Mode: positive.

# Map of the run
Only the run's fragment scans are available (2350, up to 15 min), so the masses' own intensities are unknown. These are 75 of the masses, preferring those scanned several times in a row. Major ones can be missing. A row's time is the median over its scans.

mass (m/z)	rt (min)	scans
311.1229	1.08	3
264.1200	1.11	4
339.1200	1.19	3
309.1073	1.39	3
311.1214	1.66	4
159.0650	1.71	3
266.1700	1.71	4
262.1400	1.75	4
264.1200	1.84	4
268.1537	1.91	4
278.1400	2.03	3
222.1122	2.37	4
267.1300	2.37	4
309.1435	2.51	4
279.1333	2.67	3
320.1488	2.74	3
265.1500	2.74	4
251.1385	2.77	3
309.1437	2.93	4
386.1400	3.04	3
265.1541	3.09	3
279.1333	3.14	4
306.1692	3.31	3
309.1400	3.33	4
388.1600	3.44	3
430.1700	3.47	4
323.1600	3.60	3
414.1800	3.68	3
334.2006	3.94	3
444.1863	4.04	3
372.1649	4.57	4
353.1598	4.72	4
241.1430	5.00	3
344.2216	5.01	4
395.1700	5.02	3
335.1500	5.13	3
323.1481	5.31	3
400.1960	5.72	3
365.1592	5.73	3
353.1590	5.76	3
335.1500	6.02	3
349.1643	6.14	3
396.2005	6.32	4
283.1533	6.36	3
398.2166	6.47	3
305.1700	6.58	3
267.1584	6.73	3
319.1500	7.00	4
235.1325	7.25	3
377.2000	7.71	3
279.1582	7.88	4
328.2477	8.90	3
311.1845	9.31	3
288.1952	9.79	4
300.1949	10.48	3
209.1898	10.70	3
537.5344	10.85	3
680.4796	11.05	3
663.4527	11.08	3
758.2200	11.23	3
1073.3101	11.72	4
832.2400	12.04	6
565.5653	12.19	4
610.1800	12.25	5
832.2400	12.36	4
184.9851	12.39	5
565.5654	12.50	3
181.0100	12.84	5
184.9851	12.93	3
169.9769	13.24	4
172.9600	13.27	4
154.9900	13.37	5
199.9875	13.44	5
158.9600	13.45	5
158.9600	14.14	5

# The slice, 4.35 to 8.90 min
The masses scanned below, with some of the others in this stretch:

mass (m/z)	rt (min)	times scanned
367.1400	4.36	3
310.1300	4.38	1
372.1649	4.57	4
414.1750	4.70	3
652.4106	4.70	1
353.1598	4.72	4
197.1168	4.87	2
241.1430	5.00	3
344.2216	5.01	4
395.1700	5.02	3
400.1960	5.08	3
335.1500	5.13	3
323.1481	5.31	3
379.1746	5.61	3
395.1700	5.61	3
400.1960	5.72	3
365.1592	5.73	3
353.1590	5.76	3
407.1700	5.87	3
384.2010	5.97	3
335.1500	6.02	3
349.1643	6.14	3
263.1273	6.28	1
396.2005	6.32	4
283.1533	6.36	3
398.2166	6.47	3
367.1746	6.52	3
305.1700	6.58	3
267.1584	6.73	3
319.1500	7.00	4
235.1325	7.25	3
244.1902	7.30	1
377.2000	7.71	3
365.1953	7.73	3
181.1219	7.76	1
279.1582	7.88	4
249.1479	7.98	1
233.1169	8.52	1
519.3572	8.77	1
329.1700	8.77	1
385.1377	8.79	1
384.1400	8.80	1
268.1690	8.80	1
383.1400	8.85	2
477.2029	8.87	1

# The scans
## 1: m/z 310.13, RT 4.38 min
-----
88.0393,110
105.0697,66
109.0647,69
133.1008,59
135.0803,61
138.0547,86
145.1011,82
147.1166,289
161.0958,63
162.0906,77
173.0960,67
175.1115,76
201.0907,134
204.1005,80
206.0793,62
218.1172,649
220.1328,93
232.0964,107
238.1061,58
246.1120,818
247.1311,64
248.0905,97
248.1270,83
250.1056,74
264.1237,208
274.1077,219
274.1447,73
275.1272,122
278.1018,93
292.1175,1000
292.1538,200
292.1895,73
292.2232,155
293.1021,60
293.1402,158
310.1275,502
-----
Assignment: By mass alone: 147.1166 C11H15+, 105.0697 C8H9+, 88.0393 C3H6NO2+. No formula scored well. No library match.

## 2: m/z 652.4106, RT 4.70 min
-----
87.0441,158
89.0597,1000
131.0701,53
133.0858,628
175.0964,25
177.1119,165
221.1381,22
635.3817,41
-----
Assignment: Tentative: HO-PEG14-OH (C28H58O15, [M+NH4]+), OCCOCCOCCOCCOCCOCCOCCOCCOCCOCCOCCOCCOCCOCCO, or a close isomer.
Assigned peaks: 87.0441 C4H7O2+; 89.0597 C4H9O2+; 131.0701 C6H11O3+; 175.0964 C8H15O4+; 177.1119 C8H17O4+; 221.1381 C10H21O5+

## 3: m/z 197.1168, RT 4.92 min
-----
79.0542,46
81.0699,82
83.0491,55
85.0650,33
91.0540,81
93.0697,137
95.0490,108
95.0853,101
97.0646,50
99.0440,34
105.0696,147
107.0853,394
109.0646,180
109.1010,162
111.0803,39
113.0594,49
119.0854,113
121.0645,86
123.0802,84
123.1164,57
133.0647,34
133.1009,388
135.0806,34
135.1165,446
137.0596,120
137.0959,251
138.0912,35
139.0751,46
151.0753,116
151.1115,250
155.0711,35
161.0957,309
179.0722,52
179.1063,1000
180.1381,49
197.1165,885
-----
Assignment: [M+H]+, C11H16O3, CC1(C)CC(O)CC2(C)OC(=O)C=C12, Loliolide [level 2].
Assigned peaks: 79.0542 C6H7+; 81.0699 C6H9+; 83.0491 C5H7O+; 91.0540 C7H7+; 93.0697 C7H9+; 95.0490 C6H7O+; 95.0853 C7H11+; 99.0440 C5H7O2+ (loss of C6H10O); 105.0696 C8H9+ (loss of C3H8O3); 107.0853 C8H11+ (loss of C3H6O3); 109.0646 C7H9O+ (loss of C4H8O2); 109.1010 C8H13+ (loss of C3H4O3); 113.0594 C6H9O2+ (loss of C5H8O); 119.0854 C9H11+ (loss of C2H6O3); 121.0645 C8H9O+ (loss of C3H8O2); 123.0802 C8H11O+ (loss of C3H6O2); 123.1164 C9H15+ (loss of C2H2O3); 135.0806 C9H11O+ (loss of C2H6O2); 135.1165 C10H15+ (loss of CH2O3); 137.0596 C8H9O2+ (loss of C3H8O); 137.0959 C9H13O+ (loss of C2H4O2); 151.0753 C9H11O2+ (loss of C2H6O); 151.1115 C10H15O+ (loss of CH2O2); 161.0957 C11H13O+ (loss of 2 H2O); 179.1063 C11H15O2+ (loss of H2O); 197.1165 C11H17O3+ (precursor)

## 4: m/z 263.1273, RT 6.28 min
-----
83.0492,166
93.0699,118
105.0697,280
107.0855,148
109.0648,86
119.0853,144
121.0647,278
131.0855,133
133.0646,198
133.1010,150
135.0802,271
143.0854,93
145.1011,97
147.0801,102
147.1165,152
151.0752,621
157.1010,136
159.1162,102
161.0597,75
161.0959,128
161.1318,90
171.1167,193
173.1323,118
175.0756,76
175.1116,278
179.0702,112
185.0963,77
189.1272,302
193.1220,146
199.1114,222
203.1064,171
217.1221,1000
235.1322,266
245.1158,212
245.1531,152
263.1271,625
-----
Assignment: Level 3: C15H18O4 | [M+H]+ | CC12C=CC(=O)C(CO)=C1C1OC(=O)C(C)C1CC2 or isomer.
Assigned peaks: 83.0492 C5H7O+; 93.0699 C7H9+; 105.0697 C8H9+; 107.0855 C8H11+; 119.0853 C9H11+; 121.0647 C8H9O+; 131.0855 C10H11+; 133.0646 C9H9O+; 135.0802 C9H11O+; 143.0854 C11H11+; 147.0801 C10H11O+; 147.1165 C11H15+; 157.1010 C12H13+; 161.0959 C11H13O+; 161.1318 C12H17+; 171.1167 C13H15+ (loss of C2H4O4); 173.1323 C13H17+ (loss of C2H2O4); 175.0756 C11H11O2+ (loss of C4H8O2); 175.1116 C12H15O+ (loss of C3H4O3); 185.0963 C13H13O+ (loss of C2H6O3); 189.1272 C13H17O+ (loss of C2H2O3); 199.1114 C14H15O+ (loss of CH2O2 + H2O); 203.1064 C13H15O2+ (loss of C2H4O2); 217.1221 C14H17O2+ (loss of CH2O2); 245.1158 C15H17O3+ (loss of H2O); 263.1271 C15H19O4+ (precursor)

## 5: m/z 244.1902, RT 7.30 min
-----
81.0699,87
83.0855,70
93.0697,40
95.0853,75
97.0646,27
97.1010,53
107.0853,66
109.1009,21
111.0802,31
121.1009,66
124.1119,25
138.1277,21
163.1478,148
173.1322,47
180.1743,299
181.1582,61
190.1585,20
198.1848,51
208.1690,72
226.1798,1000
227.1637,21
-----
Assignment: Putatively N-Undecanoylglycine (C13H25NO3, [M+H]+): CCCCCCCCCCC(=O)NCC(=O)O Chain, branch and double-bond positions are not determined.
Assigned peaks: 81.0699 C6H9+; 83.0855 C6H11+; 95.0853 C7H11+; 97.1010 C7H13+; 107.0853 C8H11+; 111.0802 C7H11O+; 121.1009 C9H13+; 163.1478 C12H19+; 173.1322 C13H17+; 180.1743 C12H22N+ (loss of CH2O2 + H2O); 181.1582 C12H21O+ (loss of CH5NO2); 198.1848 C12H24NO+ (loss of CH2O2); 226.1798 C13H24NO2+ (loss of H2O)

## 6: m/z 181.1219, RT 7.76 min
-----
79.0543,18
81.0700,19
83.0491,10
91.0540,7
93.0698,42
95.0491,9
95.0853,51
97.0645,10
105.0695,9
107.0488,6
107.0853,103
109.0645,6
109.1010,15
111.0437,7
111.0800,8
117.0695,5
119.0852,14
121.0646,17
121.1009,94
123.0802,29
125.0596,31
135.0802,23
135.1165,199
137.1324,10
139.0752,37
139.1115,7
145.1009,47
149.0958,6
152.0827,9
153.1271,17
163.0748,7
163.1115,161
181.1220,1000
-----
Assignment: Putatively Dihydroactinidiolide (C11H16O2, [M+H]+): CC1(C)CCCC2(C)OC(=O)C=C12.
Assigned peaks: 79.0543 C6H7+; 81.0700 C6H9+; 91.0540 C7H7+ (loss of C4H10O2); 93.0698 C7H9+ (loss of C4H8O2); 95.0853 C7H11+ (loss of C4H6O2); 97.0645 C6H9O+ (loss of C5H8O); 105.0695 C8H9+ (loss of C3H8O2); 107.0488 C7H7O+ (loss of C4H10O); 107.0853 C8H11+ (loss of C3H6O2); 109.1010 C8H13+ (loss of C3H4O2); 111.0437 C6H7O2+ (loss of C5H10); 119.0852 C9H11+ (loss of C2H6O2); 121.0646 C8H9O+ (loss of C3H8O); 121.1009 C9H13+ (loss of C2H4O2); 123.0802 C8H11O+ (loss of C3H6O); 125.0596 C7H9O2+ (loss of C4H8); 135.1165 C10H15+ (loss of CH2O2); 137.1324 C10H17+ (loss of CO2); 139.0752 C8H11O2+ (loss of C3H6); 153.1271 C10H17O+ (loss of CO); 163.1115 C11H15O+ (loss of H2O); 181.1220 C11H17O2+ (precursor)

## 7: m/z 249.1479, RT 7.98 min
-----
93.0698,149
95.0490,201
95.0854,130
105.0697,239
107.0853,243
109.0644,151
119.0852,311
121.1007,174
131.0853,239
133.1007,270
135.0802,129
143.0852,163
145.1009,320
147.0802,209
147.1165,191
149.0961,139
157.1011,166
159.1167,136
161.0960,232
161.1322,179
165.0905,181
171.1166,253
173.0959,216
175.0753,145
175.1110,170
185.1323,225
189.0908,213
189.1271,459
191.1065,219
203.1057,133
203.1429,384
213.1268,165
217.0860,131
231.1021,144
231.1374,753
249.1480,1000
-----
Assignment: Formula C15H20O3, ion [M+H]+. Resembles parthenolide (O=C1OC2C(CCC(C)=CCCC3(C)OC23)C1=C) but not peak for peak; possibly an isomer. The spectrum does not separate it from Damsin (C=C1C(=O)OC2C1CCC(C)C1CCC(=O)C12C).
Assigned peaks: 93.0698 C7H9+; 95.0854 C7H11+; 105.0697 C8H9+; 107.0853 C8H11+; 109.0644 C7H9O+; 119.0852 C9H11+; 121.1007 C9H13+; 131.0853 C10H11+; 143.0852 C11H11+; 147.0802 C10H11O+; 147.1165 C11H15+; 157.1011 C12H13+ (loss of C3H8O3); 159.1167 C12H15+ (loss of C3H6O3); 161.0960 C11H13O+ (loss of C4H8O2); 161.1322 C12H17+ (loss of C3H4O3); 171.1166 C13H15+ (loss of C2H6O3); 173.0959 C12H13O+ (loss of C3H8O2); 175.0753 C11H11O2+ (loss of C4H10O); 175.1110 C12H15O+ (loss of C3H6O2); 185.1323 C14H17+ (loss of CH2O2 + H2O); 189.0908 C12H13O2+ (loss of C3H8O); 189.1271 C13H17O+ (loss of C2H4O2); 191.1065 C12H15O2+ (loss of C3H6O); 203.1057 C13H15O2+ (loss of C2H6O); 203.1429 C14H19O+ (loss of CH2O2); 213.1268 C15H17O+ (loss of 2 H2O); 231.1374 C15H19O2+ (loss of H2O); 249.1480 C15H21O3+ (precursor)

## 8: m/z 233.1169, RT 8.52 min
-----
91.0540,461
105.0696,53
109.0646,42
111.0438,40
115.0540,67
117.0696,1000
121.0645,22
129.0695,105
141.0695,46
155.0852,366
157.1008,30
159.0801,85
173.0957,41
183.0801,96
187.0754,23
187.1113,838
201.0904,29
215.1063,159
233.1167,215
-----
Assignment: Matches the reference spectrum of Dihydrokavain. Formula C14H16O3, ion [M+H]+, structure COC1=CC(=O)OC(CCc2ccccc2)C1.
Assigned peaks: 91.0540 C7H7+ benzyl/tropylium; 105.0696 C8H9+; 109.0646 C7H9O+; 111.0438 C6H7O2+; 115.0540 C9H7+; 117.0696 C9H9+; 121.0645 C8H9O+; 129.0695 C10H9+; 141.0695 C11H9+ (loss of C3H8O3); 155.0852 C12H11+ (loss of C2H6O3); 157.1008 C12H13+ (loss of C2H4O3); 159.0801 C11H11O+ (loss of C3H6O2); 173.0957 C12H13O+ (loss of C2H4O2); 183.0801 C13H11O+; 187.0754 C12H11O2+ (loss of C2H6O); 187.1113 C13H15O+ (loss of CH2O2); 201.0904 C13H13O2+ (loss of CH4O); 215.1063 C14H15O2+ (loss of H2O); 233.1167 C14H17O3+ (precursor)

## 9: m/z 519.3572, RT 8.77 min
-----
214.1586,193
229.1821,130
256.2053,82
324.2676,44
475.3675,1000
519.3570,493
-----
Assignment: No formula scored well. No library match.

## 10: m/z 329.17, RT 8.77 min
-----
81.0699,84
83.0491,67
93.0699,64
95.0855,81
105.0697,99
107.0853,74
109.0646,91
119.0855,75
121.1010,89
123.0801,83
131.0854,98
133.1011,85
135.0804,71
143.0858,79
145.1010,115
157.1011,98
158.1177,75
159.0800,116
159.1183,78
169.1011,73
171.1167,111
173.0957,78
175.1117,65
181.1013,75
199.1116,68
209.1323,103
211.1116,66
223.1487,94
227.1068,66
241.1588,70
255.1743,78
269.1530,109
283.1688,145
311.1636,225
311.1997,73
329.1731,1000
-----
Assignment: By mass alone: 171.1167 C13H15+, 169.1011 C13H13+, 158.1177 C8H16NO2+, 157.1011 C12H13+, 143.0858 C11H11+, 131.0854 C10H11+, 121.1010 C9H13+, 119.0855 C9H11+, 107.0853 C8H11+, 105.0697 C8H9+, 95.0855 C7H11+, 93.0699 C7H9+, 81.0699 C6H9+. No formula scored well. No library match.

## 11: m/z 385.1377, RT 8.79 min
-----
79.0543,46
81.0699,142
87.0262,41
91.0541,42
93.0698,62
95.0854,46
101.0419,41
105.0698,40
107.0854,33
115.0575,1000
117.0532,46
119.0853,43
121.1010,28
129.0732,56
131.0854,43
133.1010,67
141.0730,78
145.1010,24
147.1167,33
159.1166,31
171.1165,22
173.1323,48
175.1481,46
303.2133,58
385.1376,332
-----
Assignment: By mass alone: 93.0698 C7H9+, 81.0699 C6H9+. No formula scored well. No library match.

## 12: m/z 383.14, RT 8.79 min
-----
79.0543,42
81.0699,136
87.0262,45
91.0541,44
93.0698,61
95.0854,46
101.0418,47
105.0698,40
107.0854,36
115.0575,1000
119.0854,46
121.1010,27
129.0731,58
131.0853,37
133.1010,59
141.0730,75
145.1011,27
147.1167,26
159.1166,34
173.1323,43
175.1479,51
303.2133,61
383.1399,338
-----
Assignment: By mass alone: 93.0698 C7H9+, 81.0699 C6H9+. No formula scored well. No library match.

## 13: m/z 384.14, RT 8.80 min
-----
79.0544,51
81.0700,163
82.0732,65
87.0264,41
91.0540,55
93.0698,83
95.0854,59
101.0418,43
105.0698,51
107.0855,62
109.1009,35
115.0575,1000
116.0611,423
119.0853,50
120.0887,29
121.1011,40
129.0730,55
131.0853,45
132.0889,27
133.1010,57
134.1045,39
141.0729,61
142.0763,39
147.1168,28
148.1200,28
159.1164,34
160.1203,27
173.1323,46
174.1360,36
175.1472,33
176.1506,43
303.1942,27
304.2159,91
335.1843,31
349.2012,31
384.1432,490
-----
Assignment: By mass alone: 107.0855 C8H11+, 105.0698 C8H9+, 95.0854 C7H11+, 93.0698 C7H9+, 91.0540 C7H7+, 81.0700 C6H9+, 79.0544 C6H7+. No formula scored well. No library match.

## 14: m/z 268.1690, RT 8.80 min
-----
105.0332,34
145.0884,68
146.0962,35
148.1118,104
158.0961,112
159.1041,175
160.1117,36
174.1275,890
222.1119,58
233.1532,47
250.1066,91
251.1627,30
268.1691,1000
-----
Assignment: By mass alone: 174.1275 C12H16N+, 158.0961 C11H12N+, 148.1118 C10H14N+. No formula scored well. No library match.

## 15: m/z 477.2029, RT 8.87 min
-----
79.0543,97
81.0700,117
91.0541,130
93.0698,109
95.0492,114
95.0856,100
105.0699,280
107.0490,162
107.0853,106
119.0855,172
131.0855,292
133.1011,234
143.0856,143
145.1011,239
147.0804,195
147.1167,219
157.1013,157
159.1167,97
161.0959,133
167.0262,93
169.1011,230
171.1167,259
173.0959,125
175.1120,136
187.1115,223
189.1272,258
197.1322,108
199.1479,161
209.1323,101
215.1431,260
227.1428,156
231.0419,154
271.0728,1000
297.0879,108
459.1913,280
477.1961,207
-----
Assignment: By mass alone: 171.1167 C13H15+, 169.1011 C13H13+, 159.1167 C12H15+, 157.1013 C12H13+, 147.1167 C11H15+, 143.0856 C11H11+, 131.0855 C10H11+, 119.0855 C9H11+, 107.0853 C8H11+, 105.0699 C8H9+, 95.0856 C7H11+, 95.0492 C6H7O+, 93.0698 C7H9+, 91.0541 C7H7+, 81.0700 C6H9+, 79.0543 C6H7+. No formula scored well. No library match.

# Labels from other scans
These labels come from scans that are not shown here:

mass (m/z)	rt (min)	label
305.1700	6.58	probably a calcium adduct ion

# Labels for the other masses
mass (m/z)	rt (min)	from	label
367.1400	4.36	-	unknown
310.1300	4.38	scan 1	unknown
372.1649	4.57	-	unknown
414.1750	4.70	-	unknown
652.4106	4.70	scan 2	tentatively HO-PEG14-OH or an isomer, C28H58O15 [M+NH4]+, usually a lab contaminant
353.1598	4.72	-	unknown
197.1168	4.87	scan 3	putatively Loliolide, C11H16O3 [M+H]+
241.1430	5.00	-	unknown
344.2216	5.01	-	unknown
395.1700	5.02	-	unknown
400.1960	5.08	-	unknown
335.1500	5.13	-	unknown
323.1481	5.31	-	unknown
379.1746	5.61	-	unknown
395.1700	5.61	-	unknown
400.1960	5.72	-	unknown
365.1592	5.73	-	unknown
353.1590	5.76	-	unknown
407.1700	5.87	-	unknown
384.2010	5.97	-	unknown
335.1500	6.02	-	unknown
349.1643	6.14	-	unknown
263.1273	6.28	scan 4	tentatively CC1C(=O)OC2C3=C(CO)C(=O)C=CC3(C)CCC12 or an isomer, C15H18O4 [M+H]+
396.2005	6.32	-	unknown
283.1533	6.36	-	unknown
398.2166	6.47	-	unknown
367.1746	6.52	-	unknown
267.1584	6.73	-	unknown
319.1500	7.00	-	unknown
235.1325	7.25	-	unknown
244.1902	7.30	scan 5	putatively N-Undecanoylglycine or an isomer, C13H25NO3 [M+H]+
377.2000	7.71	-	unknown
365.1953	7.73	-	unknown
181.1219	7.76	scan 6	putatively Dihydroactinidiolide, C11H16O2 [M+H]+
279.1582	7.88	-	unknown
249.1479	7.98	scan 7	tentatively parthenolide or an isomer, C15H20O3 [M+H]+
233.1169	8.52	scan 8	putatively Dihydrokavain, C14H16O3 [M+H]+
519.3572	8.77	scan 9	unknown
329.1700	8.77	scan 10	unknown
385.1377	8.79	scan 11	unknown
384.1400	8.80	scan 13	unknown
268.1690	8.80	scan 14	unknown
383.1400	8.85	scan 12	unknown
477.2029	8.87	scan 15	unknown